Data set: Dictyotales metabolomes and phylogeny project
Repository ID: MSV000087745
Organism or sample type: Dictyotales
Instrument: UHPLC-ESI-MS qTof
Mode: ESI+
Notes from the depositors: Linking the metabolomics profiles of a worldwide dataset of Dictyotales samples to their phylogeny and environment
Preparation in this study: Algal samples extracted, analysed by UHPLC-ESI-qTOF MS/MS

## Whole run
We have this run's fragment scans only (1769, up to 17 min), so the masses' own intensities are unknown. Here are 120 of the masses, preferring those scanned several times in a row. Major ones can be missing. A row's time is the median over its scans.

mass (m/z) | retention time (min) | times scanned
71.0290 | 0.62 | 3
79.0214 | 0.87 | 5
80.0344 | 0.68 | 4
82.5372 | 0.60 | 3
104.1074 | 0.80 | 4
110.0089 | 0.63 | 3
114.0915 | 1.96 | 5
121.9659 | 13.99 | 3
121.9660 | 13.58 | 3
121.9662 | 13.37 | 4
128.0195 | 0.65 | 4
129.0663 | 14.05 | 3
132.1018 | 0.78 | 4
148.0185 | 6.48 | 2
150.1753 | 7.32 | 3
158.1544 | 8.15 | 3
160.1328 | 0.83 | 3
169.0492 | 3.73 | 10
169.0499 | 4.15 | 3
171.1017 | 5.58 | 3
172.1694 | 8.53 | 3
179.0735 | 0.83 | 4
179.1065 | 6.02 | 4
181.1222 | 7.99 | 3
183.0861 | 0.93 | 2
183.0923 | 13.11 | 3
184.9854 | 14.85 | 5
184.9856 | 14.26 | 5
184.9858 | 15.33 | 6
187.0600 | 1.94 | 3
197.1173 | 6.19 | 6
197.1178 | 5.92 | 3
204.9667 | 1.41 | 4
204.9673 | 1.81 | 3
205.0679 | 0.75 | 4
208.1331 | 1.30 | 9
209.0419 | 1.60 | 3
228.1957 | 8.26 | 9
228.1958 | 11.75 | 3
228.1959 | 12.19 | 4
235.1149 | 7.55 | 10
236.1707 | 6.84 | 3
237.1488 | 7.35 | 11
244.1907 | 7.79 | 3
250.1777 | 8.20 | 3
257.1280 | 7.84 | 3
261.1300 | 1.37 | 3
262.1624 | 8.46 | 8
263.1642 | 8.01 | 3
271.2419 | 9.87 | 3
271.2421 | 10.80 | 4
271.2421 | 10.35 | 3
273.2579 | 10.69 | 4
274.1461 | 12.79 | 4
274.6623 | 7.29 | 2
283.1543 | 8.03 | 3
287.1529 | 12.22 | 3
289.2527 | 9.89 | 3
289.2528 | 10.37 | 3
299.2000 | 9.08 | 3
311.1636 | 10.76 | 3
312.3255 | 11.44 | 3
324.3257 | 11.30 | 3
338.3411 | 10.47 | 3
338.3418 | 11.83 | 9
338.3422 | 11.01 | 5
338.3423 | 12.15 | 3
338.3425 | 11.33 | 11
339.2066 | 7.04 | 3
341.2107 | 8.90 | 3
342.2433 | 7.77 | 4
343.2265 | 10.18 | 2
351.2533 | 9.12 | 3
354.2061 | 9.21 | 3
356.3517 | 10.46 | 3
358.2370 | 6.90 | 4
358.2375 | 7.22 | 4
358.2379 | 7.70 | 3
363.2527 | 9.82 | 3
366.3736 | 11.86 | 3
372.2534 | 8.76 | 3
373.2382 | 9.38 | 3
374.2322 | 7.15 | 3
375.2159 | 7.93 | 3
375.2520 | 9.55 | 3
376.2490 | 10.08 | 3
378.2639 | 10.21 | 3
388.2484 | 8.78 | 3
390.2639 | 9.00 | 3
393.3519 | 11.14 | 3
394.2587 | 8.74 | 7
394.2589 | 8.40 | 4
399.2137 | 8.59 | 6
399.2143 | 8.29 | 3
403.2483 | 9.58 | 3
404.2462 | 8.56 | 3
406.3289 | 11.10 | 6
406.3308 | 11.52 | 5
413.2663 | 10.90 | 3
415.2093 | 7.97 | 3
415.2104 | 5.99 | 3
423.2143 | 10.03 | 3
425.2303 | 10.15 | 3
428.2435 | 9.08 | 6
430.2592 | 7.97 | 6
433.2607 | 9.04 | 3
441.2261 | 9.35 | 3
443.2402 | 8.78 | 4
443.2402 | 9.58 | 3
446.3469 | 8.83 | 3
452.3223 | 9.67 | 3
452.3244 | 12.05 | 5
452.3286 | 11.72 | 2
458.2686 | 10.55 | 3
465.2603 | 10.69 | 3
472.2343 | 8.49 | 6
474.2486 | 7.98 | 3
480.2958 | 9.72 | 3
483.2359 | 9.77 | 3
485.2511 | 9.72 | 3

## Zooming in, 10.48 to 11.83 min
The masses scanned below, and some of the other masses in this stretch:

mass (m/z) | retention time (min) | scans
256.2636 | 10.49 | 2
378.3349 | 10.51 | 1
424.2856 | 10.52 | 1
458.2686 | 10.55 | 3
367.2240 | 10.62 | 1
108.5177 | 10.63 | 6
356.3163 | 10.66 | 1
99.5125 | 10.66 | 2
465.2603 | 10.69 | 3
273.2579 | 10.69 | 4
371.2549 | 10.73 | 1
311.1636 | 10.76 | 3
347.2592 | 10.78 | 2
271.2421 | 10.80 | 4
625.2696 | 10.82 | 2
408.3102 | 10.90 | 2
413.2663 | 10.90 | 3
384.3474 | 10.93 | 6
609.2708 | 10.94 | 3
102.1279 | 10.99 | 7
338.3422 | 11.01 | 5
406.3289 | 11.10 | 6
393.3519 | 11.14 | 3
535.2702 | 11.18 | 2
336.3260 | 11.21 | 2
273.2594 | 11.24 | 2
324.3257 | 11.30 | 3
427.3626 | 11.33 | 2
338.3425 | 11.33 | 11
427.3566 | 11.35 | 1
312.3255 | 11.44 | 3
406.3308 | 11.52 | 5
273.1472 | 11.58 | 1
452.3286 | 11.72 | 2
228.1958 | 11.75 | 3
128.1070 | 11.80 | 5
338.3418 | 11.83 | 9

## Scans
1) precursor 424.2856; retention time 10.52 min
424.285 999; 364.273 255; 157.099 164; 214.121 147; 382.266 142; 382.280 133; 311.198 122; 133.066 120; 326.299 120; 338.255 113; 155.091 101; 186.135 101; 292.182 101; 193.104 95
No confident formula. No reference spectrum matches.

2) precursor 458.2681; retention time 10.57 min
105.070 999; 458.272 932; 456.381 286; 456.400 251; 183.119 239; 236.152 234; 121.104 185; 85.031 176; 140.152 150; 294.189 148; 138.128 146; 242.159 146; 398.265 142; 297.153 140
Low-mass fragments fit 138.128 C9H16N+, 105.070 C8H9+. No confident formula. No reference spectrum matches.

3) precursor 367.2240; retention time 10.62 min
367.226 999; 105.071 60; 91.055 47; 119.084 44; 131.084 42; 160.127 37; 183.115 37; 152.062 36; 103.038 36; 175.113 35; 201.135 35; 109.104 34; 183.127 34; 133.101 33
Tentative composition C22H32NaO3+. Estimated probability 0.87. Likely class: Prenol lipids.
Fragment ions:
91.055 = C7H7+
105.071 = C8H9+
133.101 = C10H13+
152.062 = C12H8+•
367.226 = precursor
Candidates for C22H32O3 [M+Na]+, with the chance of each:
Medrysone, CC(=O)C1CCC2C3CC(C)C4=CC(=O)CCC4(C)C3C(O)CC12C: 10%
Metenolone acetate, CC(=O)OC1CCC2C3CCC4CC(=O)C=C(C)C4(C)C3CCC12C: 4%
not listed: 86%

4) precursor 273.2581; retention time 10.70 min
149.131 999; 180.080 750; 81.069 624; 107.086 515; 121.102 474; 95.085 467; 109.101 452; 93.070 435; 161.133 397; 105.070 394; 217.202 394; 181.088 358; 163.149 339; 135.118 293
The ion is C20H33+.

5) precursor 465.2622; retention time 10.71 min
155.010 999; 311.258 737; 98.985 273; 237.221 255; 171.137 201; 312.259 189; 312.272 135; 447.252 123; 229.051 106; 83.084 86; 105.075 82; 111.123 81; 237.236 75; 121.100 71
A weak lead: LPG 16:1, C22H43O9P, [M+H-H2O]+. Estimated probability 0.62.
Fragment ions:
98.985 = H4O4P+
121.100 = C9H13+
155.010 = C3H8O5P+
171.137 = C10H19O2+
237.221 = C16H29O+
311.258 = C19H35O3+
447.252 = C22H40O7P+ loss of H2O

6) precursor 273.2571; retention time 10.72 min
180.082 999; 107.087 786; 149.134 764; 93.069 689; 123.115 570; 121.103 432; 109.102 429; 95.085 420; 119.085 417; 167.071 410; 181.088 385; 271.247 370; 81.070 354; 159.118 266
The ion is C20H33+. A better scan would help confirm this.

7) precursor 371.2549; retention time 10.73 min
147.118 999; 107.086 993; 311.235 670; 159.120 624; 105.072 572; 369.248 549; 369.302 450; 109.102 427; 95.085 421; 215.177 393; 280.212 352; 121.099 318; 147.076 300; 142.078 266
Tentative composition C22H36NaO3+.

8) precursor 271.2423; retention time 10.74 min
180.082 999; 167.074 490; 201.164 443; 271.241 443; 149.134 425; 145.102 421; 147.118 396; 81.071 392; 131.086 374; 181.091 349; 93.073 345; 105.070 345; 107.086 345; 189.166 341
Tentative composition C20H31+. A better scan would help confirm this. Much of the strong signal is not assigned to this ion.

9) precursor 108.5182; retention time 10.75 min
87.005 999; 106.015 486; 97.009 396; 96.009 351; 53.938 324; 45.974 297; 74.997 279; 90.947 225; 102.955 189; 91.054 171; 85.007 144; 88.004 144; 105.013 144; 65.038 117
No confident formula. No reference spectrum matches.

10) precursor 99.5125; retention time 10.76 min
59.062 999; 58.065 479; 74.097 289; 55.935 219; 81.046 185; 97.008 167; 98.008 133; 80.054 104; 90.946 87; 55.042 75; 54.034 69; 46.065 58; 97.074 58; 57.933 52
No confident formula. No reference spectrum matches.

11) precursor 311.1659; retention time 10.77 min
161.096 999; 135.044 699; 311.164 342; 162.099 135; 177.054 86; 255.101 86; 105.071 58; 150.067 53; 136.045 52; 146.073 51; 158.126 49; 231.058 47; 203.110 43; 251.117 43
Tentative formulas, best first: C17H27O3S+ 0.12. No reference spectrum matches.

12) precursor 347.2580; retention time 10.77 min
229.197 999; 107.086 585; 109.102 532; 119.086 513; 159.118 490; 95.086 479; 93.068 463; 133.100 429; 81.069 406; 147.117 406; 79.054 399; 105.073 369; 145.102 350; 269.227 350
The ion is C22H35O3+. Estimated probability 0.98.
Fragment ions:
79.054 = C6H7+
81.069 = C6H9+
95.086 = C7H11+
107.086 = C8H11+
109.102 = C8H13+
119.086 = C9H11+
145.102 = C11H13+
147.117 = C11H15+
159.118 = C12H15+
269.227 = C20H29+ loss of C2H6O3

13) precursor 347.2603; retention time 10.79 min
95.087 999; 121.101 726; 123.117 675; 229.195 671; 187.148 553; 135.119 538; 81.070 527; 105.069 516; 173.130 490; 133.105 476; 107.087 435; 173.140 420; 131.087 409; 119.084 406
Low-mass fragments fit 123.117 C9H15+, 121.101 C9H13+, 105.069 C8H9+, 81.070 C6H9+. No confident formula. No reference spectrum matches.

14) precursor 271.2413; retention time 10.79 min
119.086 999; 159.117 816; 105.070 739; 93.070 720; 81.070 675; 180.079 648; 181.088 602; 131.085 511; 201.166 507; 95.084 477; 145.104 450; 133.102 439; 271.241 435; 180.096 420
The ion is C20H31+. A better scan would help confirm this.

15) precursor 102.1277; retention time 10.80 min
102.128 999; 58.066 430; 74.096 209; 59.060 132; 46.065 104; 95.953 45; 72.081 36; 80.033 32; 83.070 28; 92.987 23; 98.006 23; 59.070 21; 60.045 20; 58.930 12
[M+H]+ of C6H15N; best candidate, uncertain: Triethylamine, CCN(CC)CC. Estimated probability 0.63. Likely class: Organonitrogen compounds. A better scan would help confirm this.
Fragment ions:
46.065 = C2H8N+ loss of C4H8
58.066 = C3H8N+ loss of C3H8
72.081 = C4H10N+ loss of C2H6
74.096 = C4H12N+ loss of C2H4
102.128 = precursor
Candidates for C6H15N [M+H]+, with the chance of each:
Triethylamine, CCN(CC)CC: 63%
not listed: 37%

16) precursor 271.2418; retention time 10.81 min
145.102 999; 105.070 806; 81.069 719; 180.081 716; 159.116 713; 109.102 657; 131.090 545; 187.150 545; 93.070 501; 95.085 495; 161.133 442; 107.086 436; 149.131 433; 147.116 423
Low-mass fragments fit 161.133 C12H17+, 159.116 C12H15+, 145.102 C11H13+, 109.102 C8H13+, 107.086 C8H11+, 105.070 C8H9+, 93.070 C7H9+, 81.069 C6H9+. No confident formula. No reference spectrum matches.

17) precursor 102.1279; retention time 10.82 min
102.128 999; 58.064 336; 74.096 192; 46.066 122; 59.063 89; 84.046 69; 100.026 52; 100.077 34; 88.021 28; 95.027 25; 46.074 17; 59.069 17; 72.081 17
[M+H]+ of C6H15N; best candidate, uncertain: Triethylamine, CCN(CC)CC. Estimated probability 0.63. Likely class: Organonitrogen compounds. A better scan would help confirm this.
Fragment ions:
58.064 = C3H8N+ loss of C3H8
72.081 = C4H10N+ loss of C2H6
74.096 = C4H12N+ loss of C2H4
102.128 = precursor
Candidates for C6H15N [M+H]+, with the chance of each:
Triethylamine, CCN(CC)CC: 63%
not listed: 37%

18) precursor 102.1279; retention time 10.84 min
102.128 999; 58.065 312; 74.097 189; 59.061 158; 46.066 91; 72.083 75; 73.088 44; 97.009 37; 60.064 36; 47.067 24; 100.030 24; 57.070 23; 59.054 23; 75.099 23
[M+H]+ of C6H15N; best candidate, uncertain: Triethylamine, CCN(CC)CC. Estimated probability 0.63. Likely class: Organonitrogen compounds. A better scan would help confirm this.
Fragment ions:
46.066 = C2H8N+ loss of C4H8
57.070 = C4H9+ loss of C2H7N
58.065 = C3H8N+ loss of C3H8
74.097 = C4H12N+ loss of C2H4
102.128 = precursor
Candidates for C6H15N [M+H]+, with the chance of each:
Triethylamine, CCN(CC)CC: 63%
not listed: 37%

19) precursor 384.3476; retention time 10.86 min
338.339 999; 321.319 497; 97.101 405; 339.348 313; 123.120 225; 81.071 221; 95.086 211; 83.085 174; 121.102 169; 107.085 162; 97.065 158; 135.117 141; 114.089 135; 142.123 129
Ion C23H46NO3+, likely [M+H]+ of C23H45NO3; structure open.

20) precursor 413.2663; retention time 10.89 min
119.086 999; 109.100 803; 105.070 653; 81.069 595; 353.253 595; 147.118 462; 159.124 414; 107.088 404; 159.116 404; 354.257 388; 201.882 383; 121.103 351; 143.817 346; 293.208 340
Low-mass fragments fit 159.124 C6H15N4O+, 119.086 C9H11+, 109.100 C8H13+, 105.070 C8H9+, 81.069 C6H9+. No confident formula. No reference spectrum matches.

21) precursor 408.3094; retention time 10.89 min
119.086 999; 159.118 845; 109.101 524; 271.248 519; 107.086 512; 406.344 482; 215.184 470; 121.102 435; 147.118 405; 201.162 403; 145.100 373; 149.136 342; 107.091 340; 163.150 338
Tentative composition C24H42NO4+. This ion alone may not settle the call.

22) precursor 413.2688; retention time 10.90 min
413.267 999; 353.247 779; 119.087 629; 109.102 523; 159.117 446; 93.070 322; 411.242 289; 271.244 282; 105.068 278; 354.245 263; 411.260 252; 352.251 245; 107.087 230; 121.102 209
Ion C24H38NaO4+, likely [M+Na]+ of C24H38O4; structure open. Estimated probability 0.83.
Fragment ions:
93.070 = C7H9+
109.102 = C8H13+
121.102 = C9H13+
159.117 = C12H15+
353.247 = C24H33O2+

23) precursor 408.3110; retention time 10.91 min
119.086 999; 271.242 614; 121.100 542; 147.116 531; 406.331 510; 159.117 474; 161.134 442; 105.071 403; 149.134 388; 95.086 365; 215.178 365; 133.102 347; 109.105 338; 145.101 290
Appears at about the same time as scan 22, and together they fit one molecule, C24H38O4, as [M+Na]+ there and [M+NH4]+ here. So this ion is probably C24H42NO4+.

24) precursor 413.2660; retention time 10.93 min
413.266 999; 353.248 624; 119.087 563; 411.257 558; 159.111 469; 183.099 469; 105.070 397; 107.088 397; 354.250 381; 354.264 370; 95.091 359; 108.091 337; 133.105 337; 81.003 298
Tentative composition C24H38NaO4+. A better scan would help confirm this.

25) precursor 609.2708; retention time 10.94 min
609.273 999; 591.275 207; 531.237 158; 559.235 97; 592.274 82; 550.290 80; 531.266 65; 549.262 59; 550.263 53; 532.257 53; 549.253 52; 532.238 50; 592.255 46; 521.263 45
Tentative composition C35H37N4O6+.

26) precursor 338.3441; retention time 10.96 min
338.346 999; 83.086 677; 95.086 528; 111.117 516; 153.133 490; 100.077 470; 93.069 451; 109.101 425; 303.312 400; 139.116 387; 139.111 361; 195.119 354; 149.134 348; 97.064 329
Low-mass fragments fit 111.117 C8H15+, 109.101 C8H13+, 95.086 C7H11+, 83.086 C6H11+. No confident formula. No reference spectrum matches.

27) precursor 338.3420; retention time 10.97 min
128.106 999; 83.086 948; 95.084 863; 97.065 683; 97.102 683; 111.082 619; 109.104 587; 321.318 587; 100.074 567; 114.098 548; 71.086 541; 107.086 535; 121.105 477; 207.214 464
Low-mass fragments fit 107.086 C8H11+, 97.065 C6H9O+, 83.086 C6H11+, 71.086 C5H11+. No confident formula. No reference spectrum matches.

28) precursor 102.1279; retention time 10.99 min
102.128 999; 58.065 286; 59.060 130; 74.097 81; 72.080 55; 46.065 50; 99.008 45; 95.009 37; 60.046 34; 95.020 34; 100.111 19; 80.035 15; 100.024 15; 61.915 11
[M+H]+ of C6H15N; best candidate, uncertain: Triethylamine, CCN(CC)CC. Estimated probability 0.61. Likely class: Organonitrogen compounds. A better scan would help confirm this.
Fragment ions:
46.065 = C2H8N+ loss of C4H8
58.065 = C3H8N+ loss of C3H8
72.080 = C4H10N+ loss of C2H6
74.097 = C4H12N+ loss of C2H4
102.128 = precursor
Candidates for C6H15N [M+H]+, with the chance of each:
Triethylamine, CCN(CC)CC: 61%
not listed: 39%

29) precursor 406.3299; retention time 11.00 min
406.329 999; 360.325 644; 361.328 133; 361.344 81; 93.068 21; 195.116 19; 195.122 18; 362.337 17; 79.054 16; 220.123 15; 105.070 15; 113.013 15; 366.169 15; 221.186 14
Losses from the precursor: CH2O2 to 360.325. Tentative formulas, best first: C25H44NO3+ 0.89. If right, neutral C25H43NO3, [M+H]+. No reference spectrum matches.

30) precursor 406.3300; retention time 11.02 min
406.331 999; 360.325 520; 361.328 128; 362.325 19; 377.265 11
The ion is C25H44NO3+. A better scan would help confirm this. Estimated probability 0.96.
Fragment ions:
360.325 = C24H42NO+ loss of CH2O2
406.331 = precursor
Candidates for C25H43NO3 [M+H]+, with the chance of each:
Minaxolone, CCOC1CC2(C)C(CCC3C4CCC(C(C)=O)C4(C)CC(N(C)C)C32)CC1O: 9%
2-amino-3-(4-hexadecoxyphenyl)propanoic acid, CCCCCCCCCCCCCCCCOc1ccc(CC(N)C(=O)O)cc1: 9%
2-(hexadecylamino)-3-(4-hydroxyphenyl)propanoic acid, CCCCCCCCCCCCCCCCNC(Cc1ccc(O)cc1)C(=O)O: 3%
not listed: 79%

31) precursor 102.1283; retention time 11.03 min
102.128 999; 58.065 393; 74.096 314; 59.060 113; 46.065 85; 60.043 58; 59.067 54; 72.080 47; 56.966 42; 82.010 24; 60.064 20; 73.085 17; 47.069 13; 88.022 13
Losses from the precursor: C2H4 to 74.096, C4H8 to 46.065. Low-mass fragments fit 74.096 C4H12N+, 72.080 C4H10N+, 58.065 C3H8N+, 46.065 C2H8N+. No confident formula. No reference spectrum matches.

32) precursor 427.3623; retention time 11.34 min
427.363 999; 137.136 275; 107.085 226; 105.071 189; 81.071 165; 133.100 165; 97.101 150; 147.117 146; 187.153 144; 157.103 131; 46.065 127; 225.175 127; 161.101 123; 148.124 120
Low-mass fragments fit 147.117 C11H15+, 107.085 C8H11+, 97.101 C7H13+, 46.065 C2H8N+. No confident formula. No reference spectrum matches.

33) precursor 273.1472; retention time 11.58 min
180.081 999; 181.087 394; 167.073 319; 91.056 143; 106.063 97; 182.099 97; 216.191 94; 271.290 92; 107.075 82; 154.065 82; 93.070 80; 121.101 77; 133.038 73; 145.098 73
Low-mass fragments fit 121.101 C9H13+, 93.070 C7H9+. No confident formula. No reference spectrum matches.

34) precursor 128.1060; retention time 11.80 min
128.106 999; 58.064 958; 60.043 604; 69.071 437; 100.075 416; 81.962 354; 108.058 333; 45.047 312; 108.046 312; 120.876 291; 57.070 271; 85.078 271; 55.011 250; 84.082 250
The ion is C7H14NO+. A better scan would help confirm this.

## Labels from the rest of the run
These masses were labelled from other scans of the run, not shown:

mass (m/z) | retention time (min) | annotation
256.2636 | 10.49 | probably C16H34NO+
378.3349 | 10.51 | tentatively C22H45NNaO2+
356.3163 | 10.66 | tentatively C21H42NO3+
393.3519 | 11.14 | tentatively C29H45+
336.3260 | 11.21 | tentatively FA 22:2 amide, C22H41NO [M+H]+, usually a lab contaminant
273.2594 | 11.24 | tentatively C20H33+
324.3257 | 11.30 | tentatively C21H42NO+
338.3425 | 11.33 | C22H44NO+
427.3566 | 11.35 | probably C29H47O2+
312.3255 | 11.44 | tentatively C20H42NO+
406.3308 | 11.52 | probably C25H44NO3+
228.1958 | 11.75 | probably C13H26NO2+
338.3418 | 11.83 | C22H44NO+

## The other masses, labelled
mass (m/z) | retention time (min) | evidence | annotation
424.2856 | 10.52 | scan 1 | unlabelled
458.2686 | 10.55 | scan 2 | unlabelled
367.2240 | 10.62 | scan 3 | tentatively C22H32NaO3+
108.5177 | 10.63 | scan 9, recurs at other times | unlabelled (perhaps background, or a peak's tail)
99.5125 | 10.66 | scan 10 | unlabelled
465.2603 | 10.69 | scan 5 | tentatively LPG 16:1, C22H43O9P [M+H-H2O]+
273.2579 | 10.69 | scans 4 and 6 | probably C20H33+
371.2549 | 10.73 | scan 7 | tentatively C22H36NaO3+
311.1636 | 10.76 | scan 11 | unlabelled
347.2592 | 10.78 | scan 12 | C22H35O3+
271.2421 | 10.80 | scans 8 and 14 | tentatively C20H31+ (the spectrum may be mixed)
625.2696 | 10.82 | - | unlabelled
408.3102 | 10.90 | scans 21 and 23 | probably C24H38O4 [M+NH4]+
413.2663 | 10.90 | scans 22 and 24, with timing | probably [M+Na]+ of the molecule that gives 408.3102 (C24H38O4)
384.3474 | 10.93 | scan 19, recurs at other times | probably C23H45NO3 [M+H]+ (perhaps background, or a peak's tail)
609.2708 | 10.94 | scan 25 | tentatively C35H37N4O6+
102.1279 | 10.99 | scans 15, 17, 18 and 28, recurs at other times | tentatively Triethylamine, C6H15N [M+H]+, usually a lab contaminant (perhaps background, or a peak's tail)
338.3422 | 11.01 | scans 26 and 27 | unlabelled
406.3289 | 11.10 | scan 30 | probably C25H44NO3+
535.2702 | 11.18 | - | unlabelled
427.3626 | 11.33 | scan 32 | unlabelled
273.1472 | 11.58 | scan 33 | unlabelled
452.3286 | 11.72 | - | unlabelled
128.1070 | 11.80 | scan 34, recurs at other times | probably C7H14NO+ (perhaps background, or a peak's tail)

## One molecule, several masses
- At 10.90 min, 2 masses probably come from one molecule, C24H38O4: 408.3102 [M+NH4]+ and 413.2663 [M+Na]+.